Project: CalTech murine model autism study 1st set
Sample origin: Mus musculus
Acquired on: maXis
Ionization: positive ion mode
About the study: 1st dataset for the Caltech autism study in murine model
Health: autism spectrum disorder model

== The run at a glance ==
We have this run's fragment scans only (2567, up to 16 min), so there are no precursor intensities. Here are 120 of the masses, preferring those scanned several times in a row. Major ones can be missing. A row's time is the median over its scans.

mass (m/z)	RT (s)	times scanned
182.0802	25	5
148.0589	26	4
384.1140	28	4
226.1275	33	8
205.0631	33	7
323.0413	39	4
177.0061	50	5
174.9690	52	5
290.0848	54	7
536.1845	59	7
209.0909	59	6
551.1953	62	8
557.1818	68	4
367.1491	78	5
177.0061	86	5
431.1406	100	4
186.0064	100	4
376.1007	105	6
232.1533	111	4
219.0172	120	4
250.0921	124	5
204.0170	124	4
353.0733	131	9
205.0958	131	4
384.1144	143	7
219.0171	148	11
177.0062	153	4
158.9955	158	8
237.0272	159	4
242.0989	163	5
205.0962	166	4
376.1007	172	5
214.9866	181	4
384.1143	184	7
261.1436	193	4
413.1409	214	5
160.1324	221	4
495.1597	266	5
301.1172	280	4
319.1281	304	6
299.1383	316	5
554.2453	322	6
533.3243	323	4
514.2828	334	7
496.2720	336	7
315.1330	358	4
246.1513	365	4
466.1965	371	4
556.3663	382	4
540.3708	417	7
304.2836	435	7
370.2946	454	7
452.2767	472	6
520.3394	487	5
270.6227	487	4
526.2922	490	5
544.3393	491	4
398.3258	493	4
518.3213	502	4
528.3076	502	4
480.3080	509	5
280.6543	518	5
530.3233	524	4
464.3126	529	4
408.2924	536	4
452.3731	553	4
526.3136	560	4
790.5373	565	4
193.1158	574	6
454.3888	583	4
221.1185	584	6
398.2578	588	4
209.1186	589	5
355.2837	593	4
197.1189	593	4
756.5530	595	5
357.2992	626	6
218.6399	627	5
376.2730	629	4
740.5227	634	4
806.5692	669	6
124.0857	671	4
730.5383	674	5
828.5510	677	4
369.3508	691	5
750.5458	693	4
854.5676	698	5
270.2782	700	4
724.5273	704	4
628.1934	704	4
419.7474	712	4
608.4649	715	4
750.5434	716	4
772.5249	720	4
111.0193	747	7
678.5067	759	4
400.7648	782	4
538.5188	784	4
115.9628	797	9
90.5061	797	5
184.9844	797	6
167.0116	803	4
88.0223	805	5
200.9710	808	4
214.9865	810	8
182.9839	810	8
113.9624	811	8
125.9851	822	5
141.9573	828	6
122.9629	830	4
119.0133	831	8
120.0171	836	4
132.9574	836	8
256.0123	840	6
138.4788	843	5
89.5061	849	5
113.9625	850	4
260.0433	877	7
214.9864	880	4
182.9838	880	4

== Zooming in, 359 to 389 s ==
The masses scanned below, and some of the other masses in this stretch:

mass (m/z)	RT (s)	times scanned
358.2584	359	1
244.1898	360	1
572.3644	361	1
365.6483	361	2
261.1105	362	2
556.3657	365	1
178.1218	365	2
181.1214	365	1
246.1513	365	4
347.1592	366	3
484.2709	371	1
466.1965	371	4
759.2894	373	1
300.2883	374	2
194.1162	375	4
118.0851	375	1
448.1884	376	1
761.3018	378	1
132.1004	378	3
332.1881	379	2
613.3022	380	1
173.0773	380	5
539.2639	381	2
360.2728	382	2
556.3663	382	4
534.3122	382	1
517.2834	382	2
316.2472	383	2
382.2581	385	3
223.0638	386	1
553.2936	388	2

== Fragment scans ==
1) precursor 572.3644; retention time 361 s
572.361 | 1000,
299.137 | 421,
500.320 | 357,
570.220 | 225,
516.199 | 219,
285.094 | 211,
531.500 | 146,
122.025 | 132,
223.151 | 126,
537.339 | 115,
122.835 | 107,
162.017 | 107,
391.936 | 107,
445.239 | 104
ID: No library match. Formula: undetermined.

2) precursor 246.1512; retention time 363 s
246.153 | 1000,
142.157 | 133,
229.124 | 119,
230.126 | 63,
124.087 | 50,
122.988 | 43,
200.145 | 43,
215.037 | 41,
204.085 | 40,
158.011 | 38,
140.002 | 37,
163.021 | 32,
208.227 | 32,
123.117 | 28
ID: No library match. Formula: undetermined. Precursor loses NH3 to 229.124, CH2O2 to 200.145. Low-mass fragments fit 142.157 C9H20N+, 123.117 C9H15+.

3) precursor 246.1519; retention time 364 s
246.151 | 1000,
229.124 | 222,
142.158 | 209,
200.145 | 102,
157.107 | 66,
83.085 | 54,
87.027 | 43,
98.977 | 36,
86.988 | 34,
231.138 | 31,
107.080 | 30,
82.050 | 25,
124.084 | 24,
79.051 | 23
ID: C12H24NO2S+; most likely C12H23NO2S as [M+H]+. No structure assigned. Estimated probability 0.75.

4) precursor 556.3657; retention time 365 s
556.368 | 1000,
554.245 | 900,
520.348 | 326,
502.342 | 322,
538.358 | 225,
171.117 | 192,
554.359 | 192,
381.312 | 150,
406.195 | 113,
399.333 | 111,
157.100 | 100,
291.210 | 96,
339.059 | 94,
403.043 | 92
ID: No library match. Formula: undetermined. Low-mass fragments fit 171.117 C13H15+, 157.100 C12H13+.

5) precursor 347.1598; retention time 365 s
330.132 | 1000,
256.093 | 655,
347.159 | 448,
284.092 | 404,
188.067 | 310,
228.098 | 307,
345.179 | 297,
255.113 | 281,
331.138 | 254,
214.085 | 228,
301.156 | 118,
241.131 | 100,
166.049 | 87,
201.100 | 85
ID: Best ion formula, uncertain: C18H23N2O5+. Estimated probability 0.80.

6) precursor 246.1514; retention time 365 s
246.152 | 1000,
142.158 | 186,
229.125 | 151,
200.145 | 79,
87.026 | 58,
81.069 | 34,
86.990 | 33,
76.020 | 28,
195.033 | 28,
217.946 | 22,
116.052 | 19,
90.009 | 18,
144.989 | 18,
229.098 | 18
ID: Assigned ions: 229.125 C12H21O2S+, 200.145 C11H22NS+, 142.158 C9H20N+. [M+H]+ of C12H23NO2S; a weak lead is 2-octyl-1,3-thiazolidine-4-carboxylic acid, CCCCCCCCC1NC(C(=O)O)CS1 or something close to it. Estimated probability 0.52.
Structure candidates for C12H23NO2S [M+H]+, most likely first: 2-octyl-1,3-thiazolidine-4-carboxylic acid, CCCCCCCCC1NC(C(=O)O)CS1: 0.38 | other: 0.62

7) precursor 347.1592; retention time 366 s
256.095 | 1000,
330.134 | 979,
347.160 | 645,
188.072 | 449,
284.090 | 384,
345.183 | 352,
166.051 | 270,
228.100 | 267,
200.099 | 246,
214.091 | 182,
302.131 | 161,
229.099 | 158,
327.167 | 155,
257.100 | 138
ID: Fragment formulas: 284.090 C16H14NO4+, 256.095 C15H14NO3+, 228.100 C14H14NO2+. Best ion formula, uncertain: C18H23N2O5+.

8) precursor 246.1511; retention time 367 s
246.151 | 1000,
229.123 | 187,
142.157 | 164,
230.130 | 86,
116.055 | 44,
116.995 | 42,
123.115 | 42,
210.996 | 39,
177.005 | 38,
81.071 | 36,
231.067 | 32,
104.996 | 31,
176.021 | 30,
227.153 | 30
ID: C12H24NO2S+; most likely C12H23NO2S as [M+H]+. No structure assigned.

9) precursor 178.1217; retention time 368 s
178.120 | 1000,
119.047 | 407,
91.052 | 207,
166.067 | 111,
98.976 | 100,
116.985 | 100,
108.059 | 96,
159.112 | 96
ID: The ion is C11H16NO+. A better scan would help confirm this.

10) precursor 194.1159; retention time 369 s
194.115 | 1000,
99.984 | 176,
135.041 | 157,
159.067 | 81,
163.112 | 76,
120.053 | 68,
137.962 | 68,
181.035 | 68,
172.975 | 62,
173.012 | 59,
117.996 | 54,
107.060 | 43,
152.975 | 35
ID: Best ion formula, uncertain: C11H16NO2+. A better scan would help confirm this.

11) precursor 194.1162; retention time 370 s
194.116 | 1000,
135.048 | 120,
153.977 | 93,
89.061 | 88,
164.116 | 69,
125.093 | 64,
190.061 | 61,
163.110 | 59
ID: Best ion formula, uncertain: C11H16NO2+. A better scan would help confirm this.

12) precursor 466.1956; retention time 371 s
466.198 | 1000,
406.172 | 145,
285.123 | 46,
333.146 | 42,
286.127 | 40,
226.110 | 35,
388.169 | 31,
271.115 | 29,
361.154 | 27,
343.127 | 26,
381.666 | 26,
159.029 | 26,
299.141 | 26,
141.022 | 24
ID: Best ion formula, uncertain: C25H28N3O6+. Estimated probability 0.55.
Structure candidates for C25H27N3O6 [M+H]+, most likely first: Uroerythrin, C=CC1=C(C)C(=O)N=C1C=c1[nH]c(=Cc2[nH]c(O)c(C)c2CCC(=O)O)c(CCC(=O)O)c1C: 0.14 | C=CC1=C(C)C(=O)NC1=Cc1[nH]c(C=C2NC(=O)C(C)=C2CCC(=O)O)c(CCC(=O)O)c1C: 0.05 | C=CC1=C(C)C(=Cc2[nH]c(C=C3NC(=O)C(C)=C3CCC(=O)O)c(CCC(=O)O)c2C)NC1=O: 0.05 | C=CC1=C(C)C(C=c2[nH]c(=Cc3[nH]c(O)c(C)c3CCC(=O)O)c(CCC(=O)O)c2C)=NC1=O: 0.05 | C=Cc1c(C=c2[nH]c(=CC3=NC(=O)C(C)=C3CCC(=O)O)c(CCC(=O)O)c2C)[nH]c(O)c1C: 0.03 | other: 0.68

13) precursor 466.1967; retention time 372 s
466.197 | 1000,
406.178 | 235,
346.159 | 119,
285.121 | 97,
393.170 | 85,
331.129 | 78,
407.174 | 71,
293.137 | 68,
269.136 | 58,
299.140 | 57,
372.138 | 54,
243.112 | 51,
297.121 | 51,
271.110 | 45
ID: Best ion formula, uncertain: C25H28N3O6+. Estimated probability 0.53.
Structure candidates for C25H27N3O6 [M+H]+, most likely first: Uroerythrin, C=CC1=C(C)C(=O)N=C1C=c1[nH]c(=Cc2[nH]c(O)c(C)c2CCC(=O)O)c(CCC(=O)O)c1C: 0.22 | C=CC1=C(C)C(C=c2[nH]c(=Cc3[nH]c(O)c(C)c3CCC(=O)O)c(CCC(=O)O)c2C)=NC1=O: 0.05 | other: 0.73

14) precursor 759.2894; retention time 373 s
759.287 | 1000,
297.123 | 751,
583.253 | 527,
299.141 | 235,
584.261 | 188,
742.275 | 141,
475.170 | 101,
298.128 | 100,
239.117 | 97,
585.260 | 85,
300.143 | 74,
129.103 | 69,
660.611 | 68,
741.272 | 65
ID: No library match. Ranked ion formulas (unconfirmed): C42H44N2NaO10+ 0.24. Precursor loses C6H8O6 to 583.253.

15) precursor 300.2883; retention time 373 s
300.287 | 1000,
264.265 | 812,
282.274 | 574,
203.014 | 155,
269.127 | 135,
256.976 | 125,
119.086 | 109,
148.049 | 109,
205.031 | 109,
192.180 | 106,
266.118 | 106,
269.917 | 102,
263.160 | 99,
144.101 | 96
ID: The ion is C18H38NO2+.

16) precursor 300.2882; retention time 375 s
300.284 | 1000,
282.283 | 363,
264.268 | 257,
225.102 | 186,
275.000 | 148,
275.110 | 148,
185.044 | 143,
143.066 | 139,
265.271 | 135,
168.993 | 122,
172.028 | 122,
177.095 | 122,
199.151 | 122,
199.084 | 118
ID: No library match. Formula: undetermined.

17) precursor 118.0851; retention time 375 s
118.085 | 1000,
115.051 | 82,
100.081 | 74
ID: Best ion formula, uncertain: C5H12NO2+. A better scan would help confirm this.

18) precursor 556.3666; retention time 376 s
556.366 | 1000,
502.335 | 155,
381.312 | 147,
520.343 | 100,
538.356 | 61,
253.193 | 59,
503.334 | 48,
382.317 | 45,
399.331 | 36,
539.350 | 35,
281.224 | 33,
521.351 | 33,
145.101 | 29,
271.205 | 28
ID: Assigned ions: 538.356 C30H52NO5S+, 520.343 C30H50NO4S+, 502.335 C30H48NO3S+, 381.312 C27H41O+. C30H54NO6S+; most likely C30H53NO6S as [M+H]+. No structure assigned. Estimated probability 0.94. Class: Steroids and steroid derivatives.

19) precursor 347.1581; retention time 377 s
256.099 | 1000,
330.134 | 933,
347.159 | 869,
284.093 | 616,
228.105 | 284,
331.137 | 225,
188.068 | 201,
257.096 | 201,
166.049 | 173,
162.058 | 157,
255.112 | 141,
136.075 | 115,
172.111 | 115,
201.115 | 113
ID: Best ion formula, uncertain: C18H23N2O5+. A better scan would help confirm this.

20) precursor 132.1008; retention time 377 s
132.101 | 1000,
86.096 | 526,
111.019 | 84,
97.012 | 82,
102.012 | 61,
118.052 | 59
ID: C6H14NO2+; most likely C6H13NO2 as [M+H]+. No structure assigned. Estimated probability 0.89. Class: Carboxylic acids and derivatives.
Structure candidates for C6H13NO2 [M+H]+, most likely first: Isoleucine, CCC(C)C(N)C(=O)O: 0.27 | Leucine, CC(C)CC(N)C(=O)O: 0.04 | other: 0.69

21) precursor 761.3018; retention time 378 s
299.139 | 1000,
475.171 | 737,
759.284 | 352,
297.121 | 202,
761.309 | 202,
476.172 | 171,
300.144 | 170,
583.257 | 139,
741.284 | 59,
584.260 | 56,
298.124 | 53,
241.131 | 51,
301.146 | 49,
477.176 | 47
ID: Best ion formula, uncertain: C39H45N4O12+. Estimated probability 0.69.

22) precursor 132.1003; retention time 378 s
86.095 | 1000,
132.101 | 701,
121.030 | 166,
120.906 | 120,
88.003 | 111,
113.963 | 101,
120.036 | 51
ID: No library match. Formula: undetermined. Precursor loses CH2O2 to 86.095. Low-mass fragments fit 86.095 C5H12N+. Often a marker: 86.095 (leucine or isoleucine immonium); isomers are possible.

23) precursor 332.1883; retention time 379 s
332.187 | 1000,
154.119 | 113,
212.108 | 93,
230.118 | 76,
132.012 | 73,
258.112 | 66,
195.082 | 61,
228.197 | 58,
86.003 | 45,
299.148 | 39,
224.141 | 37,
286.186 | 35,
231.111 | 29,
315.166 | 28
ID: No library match. Formula: undetermined.

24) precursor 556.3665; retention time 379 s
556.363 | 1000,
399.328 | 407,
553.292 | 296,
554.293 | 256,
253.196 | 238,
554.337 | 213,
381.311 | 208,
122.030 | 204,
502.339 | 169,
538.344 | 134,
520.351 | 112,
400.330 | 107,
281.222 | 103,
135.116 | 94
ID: The ion is C30H54NO6S+. A better scan would help confirm this.

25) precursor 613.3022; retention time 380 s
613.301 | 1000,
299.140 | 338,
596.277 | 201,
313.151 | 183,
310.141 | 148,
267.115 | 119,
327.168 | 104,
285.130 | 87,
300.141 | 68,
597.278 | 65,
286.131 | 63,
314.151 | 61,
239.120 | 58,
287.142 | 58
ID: C35H41N4O6+; most likely C35H40N4O6 as [M+H]+. No structure assigned. Estimated probability 0.71.
Structure candidates for C35H40N4O6 [M+H]+, most likely first: C=CC1=C(C)C(=Cc2[nH]c(Cc3[nH]c(C=C4NC(=O)C(C)=C4C=C)c(C)c3CCC(=O)OC)c(CCC(=O)OC)c2C)NC1=O: 0.32 | C=CC1=C(C)C(=C(C)c2[nH]c(C(C)c3[nH]c(C=C4NC(=O)C(C)=C4C=C)c(C)c3CCC(=O)O)c(CCC(=O)O)c2C)NC1=O: 0.15 | C=CC1=C(C)C(=O)NC1=Cc1[nH]c(Cc2[nH]c(C=C3NC(=O)C(C)=C3C=C)c(C)c2CC(C)C(=O)O)c(CC(C)C(=O)O)c1C: 0.08 | C=CC1=C(C)C(=O)NC1=Cc1[nH]c(Cc2[nH]c(C=C3NC(=O)C(C)=C3C=C)c(C)c2CCC(=O)OC)c(CCC(=O)OC)c1C: 0.04 | C=CC1=C(C)C(=Cc2[nH]c(Cc3[nH]c(C=C4NC(=O)C(C=C)=C4C)c(C)c3CCC(=O)OC)c(CCC(=O)OC)c2C)NC1=O: 0.04 | other: 0.37

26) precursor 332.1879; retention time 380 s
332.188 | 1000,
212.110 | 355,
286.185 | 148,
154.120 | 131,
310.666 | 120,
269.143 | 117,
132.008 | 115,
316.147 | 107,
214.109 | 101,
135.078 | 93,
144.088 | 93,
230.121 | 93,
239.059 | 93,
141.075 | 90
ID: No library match. Formula: undetermined.

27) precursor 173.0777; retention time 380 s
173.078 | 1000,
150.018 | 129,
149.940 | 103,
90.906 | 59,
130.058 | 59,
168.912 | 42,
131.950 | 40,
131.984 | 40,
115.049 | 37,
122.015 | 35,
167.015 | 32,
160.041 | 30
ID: Best ion formula, uncertain: C6H14NaO4+. This spectrum alone may not be enough to confirm it.

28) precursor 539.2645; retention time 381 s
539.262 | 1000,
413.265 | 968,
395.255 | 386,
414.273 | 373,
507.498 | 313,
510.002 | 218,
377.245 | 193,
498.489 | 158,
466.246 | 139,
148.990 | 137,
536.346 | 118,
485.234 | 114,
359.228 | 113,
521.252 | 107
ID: Best ion formula, uncertain: C26H44NaO8S+. Estimated probability 0.56.

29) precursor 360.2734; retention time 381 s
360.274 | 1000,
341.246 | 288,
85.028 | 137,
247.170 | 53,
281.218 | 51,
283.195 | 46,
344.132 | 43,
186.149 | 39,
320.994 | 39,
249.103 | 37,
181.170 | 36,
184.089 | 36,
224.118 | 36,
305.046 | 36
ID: [M+H]+ of CAR 12:0;O, C19H37NO5 (rule-based lipid annotation).

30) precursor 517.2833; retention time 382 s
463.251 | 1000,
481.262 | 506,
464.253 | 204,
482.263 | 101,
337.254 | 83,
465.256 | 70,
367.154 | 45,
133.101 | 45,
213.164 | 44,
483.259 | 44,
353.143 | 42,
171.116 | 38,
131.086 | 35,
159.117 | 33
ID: [M+H]+ of C26H44O8S; best candidate, uncertain: CC(CCC(=O)OCCS(=O)(=O)O)C1CCC2C3C(O)CC4CC(O)CCC4(C)C3CC(O)C12C. Estimated probability 0.61.
Structure candidates for C26H44O8S [M+H]+, most likely first: CC(CCC(=O)OCCS(=O)(=O)O)C1CCC2C3C(O)CC4CC(O)CCC4(C)C3CC(O)C12C: 0.61 | other: 0.39

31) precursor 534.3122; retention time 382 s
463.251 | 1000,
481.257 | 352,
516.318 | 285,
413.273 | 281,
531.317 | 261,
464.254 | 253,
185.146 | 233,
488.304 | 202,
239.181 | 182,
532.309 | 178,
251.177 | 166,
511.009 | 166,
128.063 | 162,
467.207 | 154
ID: Appears at about the same time as scan 30, and together they fit one molecule, C26H44O8S, as [M+H]+ there and [M+NH4]+ here. That would make the ion C26H48NO8S+.

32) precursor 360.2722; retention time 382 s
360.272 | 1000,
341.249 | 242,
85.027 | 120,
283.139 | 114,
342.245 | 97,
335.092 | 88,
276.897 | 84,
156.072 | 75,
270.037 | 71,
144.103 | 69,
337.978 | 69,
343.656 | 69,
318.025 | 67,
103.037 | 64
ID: The ion is C19H38NO5+. A better scan would help confirm this.

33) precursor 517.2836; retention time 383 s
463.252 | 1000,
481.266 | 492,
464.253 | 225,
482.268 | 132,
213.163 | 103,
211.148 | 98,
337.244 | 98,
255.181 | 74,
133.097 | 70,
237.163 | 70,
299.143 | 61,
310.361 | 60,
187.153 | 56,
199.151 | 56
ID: The ion is C26H45O8S+. A better scan would help confirm this.

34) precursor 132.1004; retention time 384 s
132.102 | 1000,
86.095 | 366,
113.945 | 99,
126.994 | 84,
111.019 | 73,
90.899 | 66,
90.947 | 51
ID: Best ion formula, uncertain: C6H14NO2+. A better scan would help confirm this.

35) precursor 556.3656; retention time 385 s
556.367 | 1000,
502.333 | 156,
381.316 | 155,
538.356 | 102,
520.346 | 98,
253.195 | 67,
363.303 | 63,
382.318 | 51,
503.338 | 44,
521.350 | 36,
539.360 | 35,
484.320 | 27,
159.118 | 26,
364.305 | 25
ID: Fragment formulas: 538.356 C30H52NO5S+, 502.333 C30H48NO3S+, 381.316 C24H45OS+. C30H54NO6S+; most likely C30H53NO6S as [M+H]+. No structure assigned. Estimated probability 0.95. Class: Steroids and steroid derivatives.

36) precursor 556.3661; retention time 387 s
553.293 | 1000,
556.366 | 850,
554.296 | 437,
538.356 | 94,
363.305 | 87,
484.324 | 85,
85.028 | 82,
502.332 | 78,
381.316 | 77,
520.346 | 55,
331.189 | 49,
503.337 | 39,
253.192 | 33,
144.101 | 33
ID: The ion is C30H54NO6S+. A better scan would help confirm this. Some main peaks are unassigned, so the spectrum may be mixed.

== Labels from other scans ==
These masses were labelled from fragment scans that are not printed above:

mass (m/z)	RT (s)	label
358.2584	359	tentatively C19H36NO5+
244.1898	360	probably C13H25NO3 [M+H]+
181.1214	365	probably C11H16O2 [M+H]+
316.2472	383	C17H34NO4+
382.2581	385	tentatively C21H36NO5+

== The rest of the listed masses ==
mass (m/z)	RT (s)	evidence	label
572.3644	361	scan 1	no label
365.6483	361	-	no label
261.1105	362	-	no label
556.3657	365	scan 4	no label
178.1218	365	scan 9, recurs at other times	probably C11H16NO+ (perhaps background, or a peak's tail)
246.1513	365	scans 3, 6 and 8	tentatively 2-octyl-1,3-thiazolidine-4-carboxylic acid or an isomer, C12H23NO2S [M+H]+
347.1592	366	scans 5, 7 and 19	tentatively C18H23N2O5+
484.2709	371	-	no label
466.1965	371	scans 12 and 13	tentatively C25H28N3O6+
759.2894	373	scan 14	no label
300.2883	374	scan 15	probably C18H38NO2+
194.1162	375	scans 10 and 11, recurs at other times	tentatively C11H16NO2+ (perhaps background, or a peak's tail)
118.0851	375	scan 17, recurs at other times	tentatively C5H12NO2+ (perhaps background, or a peak's tail)
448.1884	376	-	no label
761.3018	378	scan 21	tentatively C39H45N4O12+
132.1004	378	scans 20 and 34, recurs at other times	probably C6H13NO2 [M+H]+ (perhaps background, or a peak's tail)
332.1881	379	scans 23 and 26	no label
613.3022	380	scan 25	probably C35H40N4O6 [M+H]+
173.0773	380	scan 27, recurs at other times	tentatively C6H14NaO4+ (perhaps background, or a peak's tail)
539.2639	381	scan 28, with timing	probably [M+Na]+ of the molecule that gives 517.2834 (C26H44O8S)
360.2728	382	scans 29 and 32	CAR 12:0;O, C19H37NO5 [M+H]+
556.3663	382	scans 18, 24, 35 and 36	probably C30H53NO6S [M+H]+
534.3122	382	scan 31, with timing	probably [M+NH4]+ of the molecule that gives 517.2834 (C26H44O8S)
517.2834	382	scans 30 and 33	tentatively CC(CCC(=O)OCCS(=O)(=O)O)C1CCC2C3C(O)CC4CC(O)CCC4(C)C3CC(O)C12C, C26H44O8S [M+H]+
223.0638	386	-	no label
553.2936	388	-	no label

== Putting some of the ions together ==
- At 382 s, 3 masses probably come from one molecule, tentatively CC(CCC(=O)OCCS(=O)(=O)O)C1CCC2C3C(O)CC4CC(O)CCC4(C)C3CC(O)C12C (C26H44O8S): 517.2834 [M+H]+, 539.2639 [M+Na]+ and 534.3122 [M+NH4]+.